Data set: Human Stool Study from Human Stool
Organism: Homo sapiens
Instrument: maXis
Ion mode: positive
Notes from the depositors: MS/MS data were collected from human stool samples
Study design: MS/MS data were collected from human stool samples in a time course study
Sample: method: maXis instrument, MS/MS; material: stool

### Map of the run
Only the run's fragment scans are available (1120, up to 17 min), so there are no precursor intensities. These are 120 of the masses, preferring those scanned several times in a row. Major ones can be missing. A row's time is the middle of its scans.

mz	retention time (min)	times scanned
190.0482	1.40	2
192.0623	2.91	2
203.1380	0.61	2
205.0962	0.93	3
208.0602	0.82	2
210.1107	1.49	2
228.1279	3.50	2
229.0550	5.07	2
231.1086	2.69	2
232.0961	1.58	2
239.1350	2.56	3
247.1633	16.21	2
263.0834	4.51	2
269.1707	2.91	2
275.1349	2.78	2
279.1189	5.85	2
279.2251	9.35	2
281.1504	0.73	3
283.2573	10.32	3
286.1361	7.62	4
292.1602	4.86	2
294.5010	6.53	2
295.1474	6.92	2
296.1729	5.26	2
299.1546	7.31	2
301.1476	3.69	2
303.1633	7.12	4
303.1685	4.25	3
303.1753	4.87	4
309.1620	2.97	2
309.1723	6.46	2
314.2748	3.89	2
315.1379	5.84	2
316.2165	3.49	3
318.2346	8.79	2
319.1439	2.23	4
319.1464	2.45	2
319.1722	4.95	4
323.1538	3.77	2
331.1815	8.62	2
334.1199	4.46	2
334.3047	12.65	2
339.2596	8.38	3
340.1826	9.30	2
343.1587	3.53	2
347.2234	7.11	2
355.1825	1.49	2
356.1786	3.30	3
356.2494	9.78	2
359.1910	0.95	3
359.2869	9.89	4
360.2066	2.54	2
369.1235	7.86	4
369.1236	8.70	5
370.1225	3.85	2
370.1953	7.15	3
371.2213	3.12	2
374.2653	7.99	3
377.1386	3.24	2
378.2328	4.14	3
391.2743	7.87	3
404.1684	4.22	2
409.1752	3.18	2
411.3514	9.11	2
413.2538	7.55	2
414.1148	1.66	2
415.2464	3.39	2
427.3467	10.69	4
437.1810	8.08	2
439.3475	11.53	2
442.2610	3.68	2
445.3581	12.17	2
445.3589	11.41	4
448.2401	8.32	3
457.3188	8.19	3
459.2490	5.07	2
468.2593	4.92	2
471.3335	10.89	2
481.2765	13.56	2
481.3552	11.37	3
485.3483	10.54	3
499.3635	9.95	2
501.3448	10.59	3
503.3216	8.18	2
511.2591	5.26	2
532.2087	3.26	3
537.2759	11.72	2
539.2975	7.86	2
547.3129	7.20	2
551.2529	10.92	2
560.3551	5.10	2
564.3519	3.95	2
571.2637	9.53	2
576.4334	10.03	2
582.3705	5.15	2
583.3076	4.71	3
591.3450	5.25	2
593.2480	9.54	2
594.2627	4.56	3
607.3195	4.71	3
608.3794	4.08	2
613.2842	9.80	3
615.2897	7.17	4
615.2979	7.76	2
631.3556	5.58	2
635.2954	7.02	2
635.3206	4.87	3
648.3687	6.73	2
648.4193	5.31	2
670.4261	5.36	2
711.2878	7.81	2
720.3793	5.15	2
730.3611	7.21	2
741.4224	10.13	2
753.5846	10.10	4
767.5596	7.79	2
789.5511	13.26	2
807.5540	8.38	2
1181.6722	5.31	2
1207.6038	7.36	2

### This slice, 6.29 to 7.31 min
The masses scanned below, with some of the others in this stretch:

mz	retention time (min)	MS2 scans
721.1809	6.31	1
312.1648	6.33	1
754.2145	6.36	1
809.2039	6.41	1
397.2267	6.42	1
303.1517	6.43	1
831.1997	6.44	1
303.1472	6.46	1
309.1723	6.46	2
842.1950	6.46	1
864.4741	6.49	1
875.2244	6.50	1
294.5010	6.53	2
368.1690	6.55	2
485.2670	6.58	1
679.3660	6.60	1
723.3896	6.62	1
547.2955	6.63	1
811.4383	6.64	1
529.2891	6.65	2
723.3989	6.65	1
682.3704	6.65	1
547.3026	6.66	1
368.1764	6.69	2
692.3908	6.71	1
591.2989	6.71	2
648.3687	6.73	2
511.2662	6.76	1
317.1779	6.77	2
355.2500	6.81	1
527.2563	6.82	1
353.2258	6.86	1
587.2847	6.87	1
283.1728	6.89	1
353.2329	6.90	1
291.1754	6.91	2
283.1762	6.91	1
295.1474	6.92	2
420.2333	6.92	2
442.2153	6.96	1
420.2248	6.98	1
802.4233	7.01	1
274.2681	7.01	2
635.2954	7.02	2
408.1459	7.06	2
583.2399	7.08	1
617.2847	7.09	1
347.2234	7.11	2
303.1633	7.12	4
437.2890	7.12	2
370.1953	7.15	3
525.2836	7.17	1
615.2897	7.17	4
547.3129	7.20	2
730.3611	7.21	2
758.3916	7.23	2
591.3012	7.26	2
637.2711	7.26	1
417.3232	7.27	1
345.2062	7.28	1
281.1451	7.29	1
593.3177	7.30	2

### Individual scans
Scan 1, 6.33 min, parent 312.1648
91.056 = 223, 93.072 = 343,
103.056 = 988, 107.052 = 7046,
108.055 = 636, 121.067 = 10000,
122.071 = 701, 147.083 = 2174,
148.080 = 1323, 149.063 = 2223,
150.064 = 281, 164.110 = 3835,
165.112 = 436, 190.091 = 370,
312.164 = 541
Formula candidates: C16H26NO3S+ 0.15. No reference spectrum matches.

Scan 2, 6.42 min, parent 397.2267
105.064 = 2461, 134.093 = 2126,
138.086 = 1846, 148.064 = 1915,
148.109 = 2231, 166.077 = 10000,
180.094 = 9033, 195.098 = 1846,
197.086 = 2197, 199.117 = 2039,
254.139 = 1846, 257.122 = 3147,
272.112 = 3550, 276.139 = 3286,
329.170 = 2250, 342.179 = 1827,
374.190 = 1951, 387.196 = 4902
Small ions: 105.064 C3H9N2O2+. No formula scored well. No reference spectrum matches.

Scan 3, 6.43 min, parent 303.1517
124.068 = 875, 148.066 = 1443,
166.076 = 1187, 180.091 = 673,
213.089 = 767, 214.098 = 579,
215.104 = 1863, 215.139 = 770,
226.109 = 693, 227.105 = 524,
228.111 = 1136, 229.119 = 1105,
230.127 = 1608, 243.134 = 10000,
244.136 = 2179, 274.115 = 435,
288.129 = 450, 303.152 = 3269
Formula candidates: C13H23N2O6+ 0.26. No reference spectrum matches.

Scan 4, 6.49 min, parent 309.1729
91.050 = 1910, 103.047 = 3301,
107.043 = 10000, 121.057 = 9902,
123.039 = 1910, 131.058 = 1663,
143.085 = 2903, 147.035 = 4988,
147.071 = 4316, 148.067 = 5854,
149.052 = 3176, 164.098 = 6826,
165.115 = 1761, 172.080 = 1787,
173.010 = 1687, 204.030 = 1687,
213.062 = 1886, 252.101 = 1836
No formula scored well. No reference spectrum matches.

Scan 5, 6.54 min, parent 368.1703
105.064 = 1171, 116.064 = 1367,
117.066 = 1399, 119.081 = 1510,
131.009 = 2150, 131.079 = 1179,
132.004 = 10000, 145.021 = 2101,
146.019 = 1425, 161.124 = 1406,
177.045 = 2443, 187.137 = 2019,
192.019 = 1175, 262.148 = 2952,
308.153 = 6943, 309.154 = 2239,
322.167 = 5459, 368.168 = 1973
Mass differences fit CH2O2 to 322.167. No formula scored well. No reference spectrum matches.

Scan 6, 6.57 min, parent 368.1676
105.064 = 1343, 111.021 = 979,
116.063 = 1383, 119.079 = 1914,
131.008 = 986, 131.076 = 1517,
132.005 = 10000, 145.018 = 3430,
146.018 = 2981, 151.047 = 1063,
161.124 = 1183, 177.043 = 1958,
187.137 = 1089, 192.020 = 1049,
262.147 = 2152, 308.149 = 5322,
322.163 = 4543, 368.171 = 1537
Mass differences fit CH2O2 to 322.163, C2H4O2 to 308.149. Small ions: 105.064 C3H9N2O2+. No formula scored well. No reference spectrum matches.

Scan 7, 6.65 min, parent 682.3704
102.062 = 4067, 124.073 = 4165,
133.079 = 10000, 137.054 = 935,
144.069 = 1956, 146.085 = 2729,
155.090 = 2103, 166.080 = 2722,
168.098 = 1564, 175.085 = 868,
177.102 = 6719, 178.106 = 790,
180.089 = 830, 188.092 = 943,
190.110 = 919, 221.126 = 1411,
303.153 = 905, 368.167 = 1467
No formula scored well. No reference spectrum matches.

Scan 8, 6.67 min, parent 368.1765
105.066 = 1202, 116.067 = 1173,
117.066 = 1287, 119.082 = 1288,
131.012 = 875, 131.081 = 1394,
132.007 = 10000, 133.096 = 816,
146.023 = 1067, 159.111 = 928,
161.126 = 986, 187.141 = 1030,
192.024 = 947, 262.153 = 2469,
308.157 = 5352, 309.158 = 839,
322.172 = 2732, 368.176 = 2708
Mass differences fit CH2O2 to 322.172, C2H4O2 to 308.157. No formula scored well. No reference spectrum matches.

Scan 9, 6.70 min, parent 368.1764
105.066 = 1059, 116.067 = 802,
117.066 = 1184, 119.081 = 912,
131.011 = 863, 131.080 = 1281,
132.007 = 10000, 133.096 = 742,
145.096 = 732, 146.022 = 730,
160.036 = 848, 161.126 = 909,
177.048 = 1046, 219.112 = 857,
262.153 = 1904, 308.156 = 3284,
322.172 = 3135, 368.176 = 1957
Mass differences fit CH2O2 to 322.172, C2H4O2 to 308.156. Small ions: 133.096 C5H13N2O2+. Formula candidates: C16H26N5O3S+ 0.09. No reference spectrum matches.

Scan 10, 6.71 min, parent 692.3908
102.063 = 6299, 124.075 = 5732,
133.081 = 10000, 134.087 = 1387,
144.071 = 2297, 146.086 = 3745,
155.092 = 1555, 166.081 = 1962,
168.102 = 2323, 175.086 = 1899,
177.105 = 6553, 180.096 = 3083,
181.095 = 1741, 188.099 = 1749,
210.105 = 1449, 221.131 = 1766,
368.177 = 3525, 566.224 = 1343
Ion C41H48F2N7O+; neutral C41H47F2N7O, RDBE 21; structure open.
Fragment ions: 124.075: C7H10NO+; 133.081: C7H11F2+; 155.092: C6H11N4O+; 175.086: C10H11N2O+; 180.096: C6H12F2N3O+; 188.099: C8H12F2N3+

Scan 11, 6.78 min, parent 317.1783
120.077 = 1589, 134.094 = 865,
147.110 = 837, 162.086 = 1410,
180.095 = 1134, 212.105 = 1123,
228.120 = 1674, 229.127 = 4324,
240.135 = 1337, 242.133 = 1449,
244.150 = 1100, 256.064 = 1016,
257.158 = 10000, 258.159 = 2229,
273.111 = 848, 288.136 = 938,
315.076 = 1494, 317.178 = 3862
Mass differences fit C2H4O2 to 257.158. No formula scored well. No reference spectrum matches.

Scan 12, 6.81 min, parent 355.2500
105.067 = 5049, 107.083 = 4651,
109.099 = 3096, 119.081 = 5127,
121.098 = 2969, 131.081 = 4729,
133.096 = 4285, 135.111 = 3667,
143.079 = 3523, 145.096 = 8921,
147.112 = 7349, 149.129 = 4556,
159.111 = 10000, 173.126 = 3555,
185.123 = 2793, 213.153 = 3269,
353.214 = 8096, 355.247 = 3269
Ion formula probably C20H35O5+. Much of the strong signal is not assigned to this ion.

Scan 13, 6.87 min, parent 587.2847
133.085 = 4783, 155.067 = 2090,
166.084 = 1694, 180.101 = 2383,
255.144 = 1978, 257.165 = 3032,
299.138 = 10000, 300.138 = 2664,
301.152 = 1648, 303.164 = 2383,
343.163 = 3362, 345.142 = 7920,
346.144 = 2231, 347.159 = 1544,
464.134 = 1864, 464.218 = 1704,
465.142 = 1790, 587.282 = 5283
Ion formula probably C33H39N4O6+. This scan alone may not settle the call. Estimated probability 0.71.
Possible structures for C33H38N4O6 [M+H]+ (probability): CC=C1C(=Cc2[nH]c(C=c3[nH]c(=CC4=NC(=O)C(CC)=C4C)c(C)c3CCC(=O)O)c(CCC(=O)O)c2C)N=C(O)C1C: 0.09; CCC1=C(C)C(C=c2[nH]c(=Cc3[nH]c(C=C4NC(=O)C(C)=C4CC)c(C)c3CCC(=O)O)c(CCC(=O)O)c2C)=NC1=O: 0.07; none of these: 0.84
Fragment ions: 155.067: C3H11N2O5+; 180.101: C10H14NO2+; 255.144: C11H19N4O3+; 257.165: C16H21N2O+; 303.164: C12H23N4O5+; 345.142: C18H21N2O5+; 347.159: C18H23N2O5+; 587.282: precursor

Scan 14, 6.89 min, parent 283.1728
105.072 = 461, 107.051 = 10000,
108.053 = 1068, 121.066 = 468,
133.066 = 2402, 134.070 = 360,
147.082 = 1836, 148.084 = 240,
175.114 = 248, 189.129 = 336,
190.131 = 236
Formula candidates: C16H27O2S+ 0.40. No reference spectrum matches.

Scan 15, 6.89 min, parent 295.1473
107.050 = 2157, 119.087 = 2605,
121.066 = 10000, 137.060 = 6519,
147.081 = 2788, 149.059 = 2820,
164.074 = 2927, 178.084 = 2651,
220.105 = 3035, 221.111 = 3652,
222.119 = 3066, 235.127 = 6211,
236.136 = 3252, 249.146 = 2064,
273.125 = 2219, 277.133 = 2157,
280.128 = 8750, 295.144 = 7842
Mass differences fit C2H4O2 to 235.127. Formula candidates: C11H23N2O7+ 0.13. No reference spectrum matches.

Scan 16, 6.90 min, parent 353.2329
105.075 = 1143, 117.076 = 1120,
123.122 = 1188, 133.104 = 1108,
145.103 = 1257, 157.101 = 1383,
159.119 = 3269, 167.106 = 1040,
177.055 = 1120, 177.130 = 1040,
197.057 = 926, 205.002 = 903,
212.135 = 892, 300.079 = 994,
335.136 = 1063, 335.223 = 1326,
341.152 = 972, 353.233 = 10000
Ion formula probably C20H33O5+.

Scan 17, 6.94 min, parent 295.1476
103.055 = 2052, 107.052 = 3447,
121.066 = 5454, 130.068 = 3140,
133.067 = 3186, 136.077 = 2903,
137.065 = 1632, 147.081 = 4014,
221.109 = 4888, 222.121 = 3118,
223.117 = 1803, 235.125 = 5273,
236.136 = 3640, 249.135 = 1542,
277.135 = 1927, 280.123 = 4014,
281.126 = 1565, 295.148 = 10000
Mass differences fit H2O to 277.135, C2H4O2 to 235.125. Formula candidates: C15H23N2O2S+ 0.35. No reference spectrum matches.

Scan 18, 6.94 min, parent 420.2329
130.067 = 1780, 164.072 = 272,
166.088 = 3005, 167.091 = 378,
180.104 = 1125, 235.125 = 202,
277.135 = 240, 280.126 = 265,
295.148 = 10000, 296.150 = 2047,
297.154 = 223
Ion formula probably C25H30N3O3+. Estimated probability 0.61.
Fragment ions: 130.067: C9H8N+; 166.088: C9H12NO2+; 180.104: C10H14NO2+; 295.148: C23H19+

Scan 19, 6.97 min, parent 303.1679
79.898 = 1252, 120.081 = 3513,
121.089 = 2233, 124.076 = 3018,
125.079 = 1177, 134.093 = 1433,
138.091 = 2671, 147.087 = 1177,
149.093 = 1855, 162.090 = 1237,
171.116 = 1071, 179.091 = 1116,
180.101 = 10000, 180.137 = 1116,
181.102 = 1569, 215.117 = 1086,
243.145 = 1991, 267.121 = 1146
Mass differences fit C2H4O2 to 243.145. Formula candidates: C17H23N2O3+ 0.11. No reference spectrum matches.

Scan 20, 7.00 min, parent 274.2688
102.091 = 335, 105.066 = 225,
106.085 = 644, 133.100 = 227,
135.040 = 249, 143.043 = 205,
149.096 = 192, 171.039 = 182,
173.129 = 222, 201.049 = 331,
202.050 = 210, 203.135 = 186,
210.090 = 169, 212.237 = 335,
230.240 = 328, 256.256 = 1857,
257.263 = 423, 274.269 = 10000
Mass differences fit H2O to 256.256. No formula scored well. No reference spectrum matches.

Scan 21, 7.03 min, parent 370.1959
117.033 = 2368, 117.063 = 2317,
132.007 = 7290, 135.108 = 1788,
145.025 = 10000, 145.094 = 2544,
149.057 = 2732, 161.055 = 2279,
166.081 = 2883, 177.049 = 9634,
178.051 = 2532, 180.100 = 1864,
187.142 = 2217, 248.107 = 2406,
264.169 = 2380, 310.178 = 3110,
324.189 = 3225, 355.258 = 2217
Mass differences fit CH2O2 to 324.189, C2H4O2 to 310.178. Formula candidates: C17H28N3O6+ 0.50. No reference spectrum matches.

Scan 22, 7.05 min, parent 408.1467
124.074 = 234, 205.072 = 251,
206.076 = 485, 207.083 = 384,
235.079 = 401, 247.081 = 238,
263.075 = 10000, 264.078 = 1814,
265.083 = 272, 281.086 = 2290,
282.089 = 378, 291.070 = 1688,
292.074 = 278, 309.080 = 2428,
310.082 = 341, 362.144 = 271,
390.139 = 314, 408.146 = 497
Ion formula probably C23H22NO6+. Estimated probability 0.51.

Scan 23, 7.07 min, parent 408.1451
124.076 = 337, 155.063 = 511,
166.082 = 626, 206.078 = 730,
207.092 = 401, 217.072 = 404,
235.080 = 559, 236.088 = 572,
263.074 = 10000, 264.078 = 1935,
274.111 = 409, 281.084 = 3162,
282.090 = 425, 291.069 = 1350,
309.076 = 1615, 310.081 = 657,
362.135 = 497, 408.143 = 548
Ion formula probably C23H22NO6+. Estimated probability 0.51.
Fragment ions: 217.072: C9H13O6+; 274.111: C15H16NO4+; 309.076: C18H13O5+ (loss of C5H9NO); 362.135: C22H20NO4+ (loss of CH2O2); 408.143: precursor

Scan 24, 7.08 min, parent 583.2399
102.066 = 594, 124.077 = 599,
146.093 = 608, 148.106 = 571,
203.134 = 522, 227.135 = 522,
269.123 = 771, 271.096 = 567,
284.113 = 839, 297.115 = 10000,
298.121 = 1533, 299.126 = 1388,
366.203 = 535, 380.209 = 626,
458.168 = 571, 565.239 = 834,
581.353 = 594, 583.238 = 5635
Small ions: 148.106 C5H14N3O2+. Formula candidates: C26H39N4O9S+ 0.20. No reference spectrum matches.

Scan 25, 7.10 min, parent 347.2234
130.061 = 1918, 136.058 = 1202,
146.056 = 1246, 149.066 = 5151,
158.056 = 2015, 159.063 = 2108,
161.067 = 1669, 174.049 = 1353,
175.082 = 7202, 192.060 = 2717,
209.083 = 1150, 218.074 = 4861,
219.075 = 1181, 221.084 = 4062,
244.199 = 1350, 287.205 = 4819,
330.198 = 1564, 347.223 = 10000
Mass differences fit NH3 to 330.198, C2H4O2 to 287.205. No formula scored well. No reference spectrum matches.

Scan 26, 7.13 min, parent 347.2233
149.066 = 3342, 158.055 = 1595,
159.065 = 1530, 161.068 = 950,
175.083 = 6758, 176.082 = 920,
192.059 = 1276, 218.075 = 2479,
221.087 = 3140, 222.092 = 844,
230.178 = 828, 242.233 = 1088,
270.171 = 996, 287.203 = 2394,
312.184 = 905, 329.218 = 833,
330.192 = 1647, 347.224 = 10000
Mass differences fit H2O + NH3 to 312.184, C2H4O2 to 287.203. No formula scored well. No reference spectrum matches.

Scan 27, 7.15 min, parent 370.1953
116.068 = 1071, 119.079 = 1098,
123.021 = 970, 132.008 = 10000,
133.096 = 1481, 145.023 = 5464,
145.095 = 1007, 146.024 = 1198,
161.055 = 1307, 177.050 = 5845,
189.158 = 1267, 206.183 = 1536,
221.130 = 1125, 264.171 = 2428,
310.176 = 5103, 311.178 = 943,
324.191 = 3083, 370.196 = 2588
Mass differences fit CH2O2 to 324.191, C2H4O2 to 310.176. No formula scored well. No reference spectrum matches.

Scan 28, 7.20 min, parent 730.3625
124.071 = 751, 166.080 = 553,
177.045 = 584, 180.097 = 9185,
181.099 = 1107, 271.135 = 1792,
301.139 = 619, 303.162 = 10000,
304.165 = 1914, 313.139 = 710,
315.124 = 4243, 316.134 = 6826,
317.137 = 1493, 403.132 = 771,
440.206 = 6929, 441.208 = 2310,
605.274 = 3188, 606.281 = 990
No formula scored well. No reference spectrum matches.

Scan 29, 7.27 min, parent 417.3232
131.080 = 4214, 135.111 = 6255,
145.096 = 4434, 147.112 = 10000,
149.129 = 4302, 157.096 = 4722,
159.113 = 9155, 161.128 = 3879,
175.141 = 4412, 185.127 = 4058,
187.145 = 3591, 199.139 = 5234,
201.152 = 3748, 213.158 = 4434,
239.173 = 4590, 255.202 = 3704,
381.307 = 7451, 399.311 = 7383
Mass differences fit H2O to 399.311. Small ions: 145.096 C6H13N2O2+. No formula scored well. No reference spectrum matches.

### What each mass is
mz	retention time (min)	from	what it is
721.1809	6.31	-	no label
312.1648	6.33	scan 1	no label
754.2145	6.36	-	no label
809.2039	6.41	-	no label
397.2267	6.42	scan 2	no label
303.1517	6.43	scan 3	no label
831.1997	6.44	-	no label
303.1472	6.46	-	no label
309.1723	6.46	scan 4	no label
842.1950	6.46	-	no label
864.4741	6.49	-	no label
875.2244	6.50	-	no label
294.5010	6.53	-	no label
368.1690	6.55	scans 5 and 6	no label
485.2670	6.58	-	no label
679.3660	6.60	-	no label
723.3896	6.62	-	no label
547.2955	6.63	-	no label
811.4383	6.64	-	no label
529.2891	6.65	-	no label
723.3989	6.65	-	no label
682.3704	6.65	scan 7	no label
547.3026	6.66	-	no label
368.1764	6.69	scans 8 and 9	no label
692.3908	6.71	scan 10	C41H48F2N7O+
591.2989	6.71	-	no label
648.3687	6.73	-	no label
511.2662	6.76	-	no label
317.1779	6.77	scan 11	no label
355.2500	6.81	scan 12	tentatively C20H35O5+ (the spectrum may be mixed)
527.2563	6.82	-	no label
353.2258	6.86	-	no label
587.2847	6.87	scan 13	tentatively C33H39N4O6+
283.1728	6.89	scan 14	no label
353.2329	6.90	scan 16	tentatively C20H33O5+
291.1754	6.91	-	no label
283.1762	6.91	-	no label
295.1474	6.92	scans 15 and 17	no label
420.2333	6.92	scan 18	tentatively C25H30N3O3+
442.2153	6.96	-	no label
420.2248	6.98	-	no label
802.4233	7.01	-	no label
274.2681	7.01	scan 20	no label
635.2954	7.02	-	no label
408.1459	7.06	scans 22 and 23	tentatively C23H22NO6+
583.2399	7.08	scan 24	no label
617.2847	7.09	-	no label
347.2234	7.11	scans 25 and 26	no label
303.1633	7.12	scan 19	no label
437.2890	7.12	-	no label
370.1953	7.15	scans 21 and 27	no label
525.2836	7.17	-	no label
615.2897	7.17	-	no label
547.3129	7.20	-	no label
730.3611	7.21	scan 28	no label
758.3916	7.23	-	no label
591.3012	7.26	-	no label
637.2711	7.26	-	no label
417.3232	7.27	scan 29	no label
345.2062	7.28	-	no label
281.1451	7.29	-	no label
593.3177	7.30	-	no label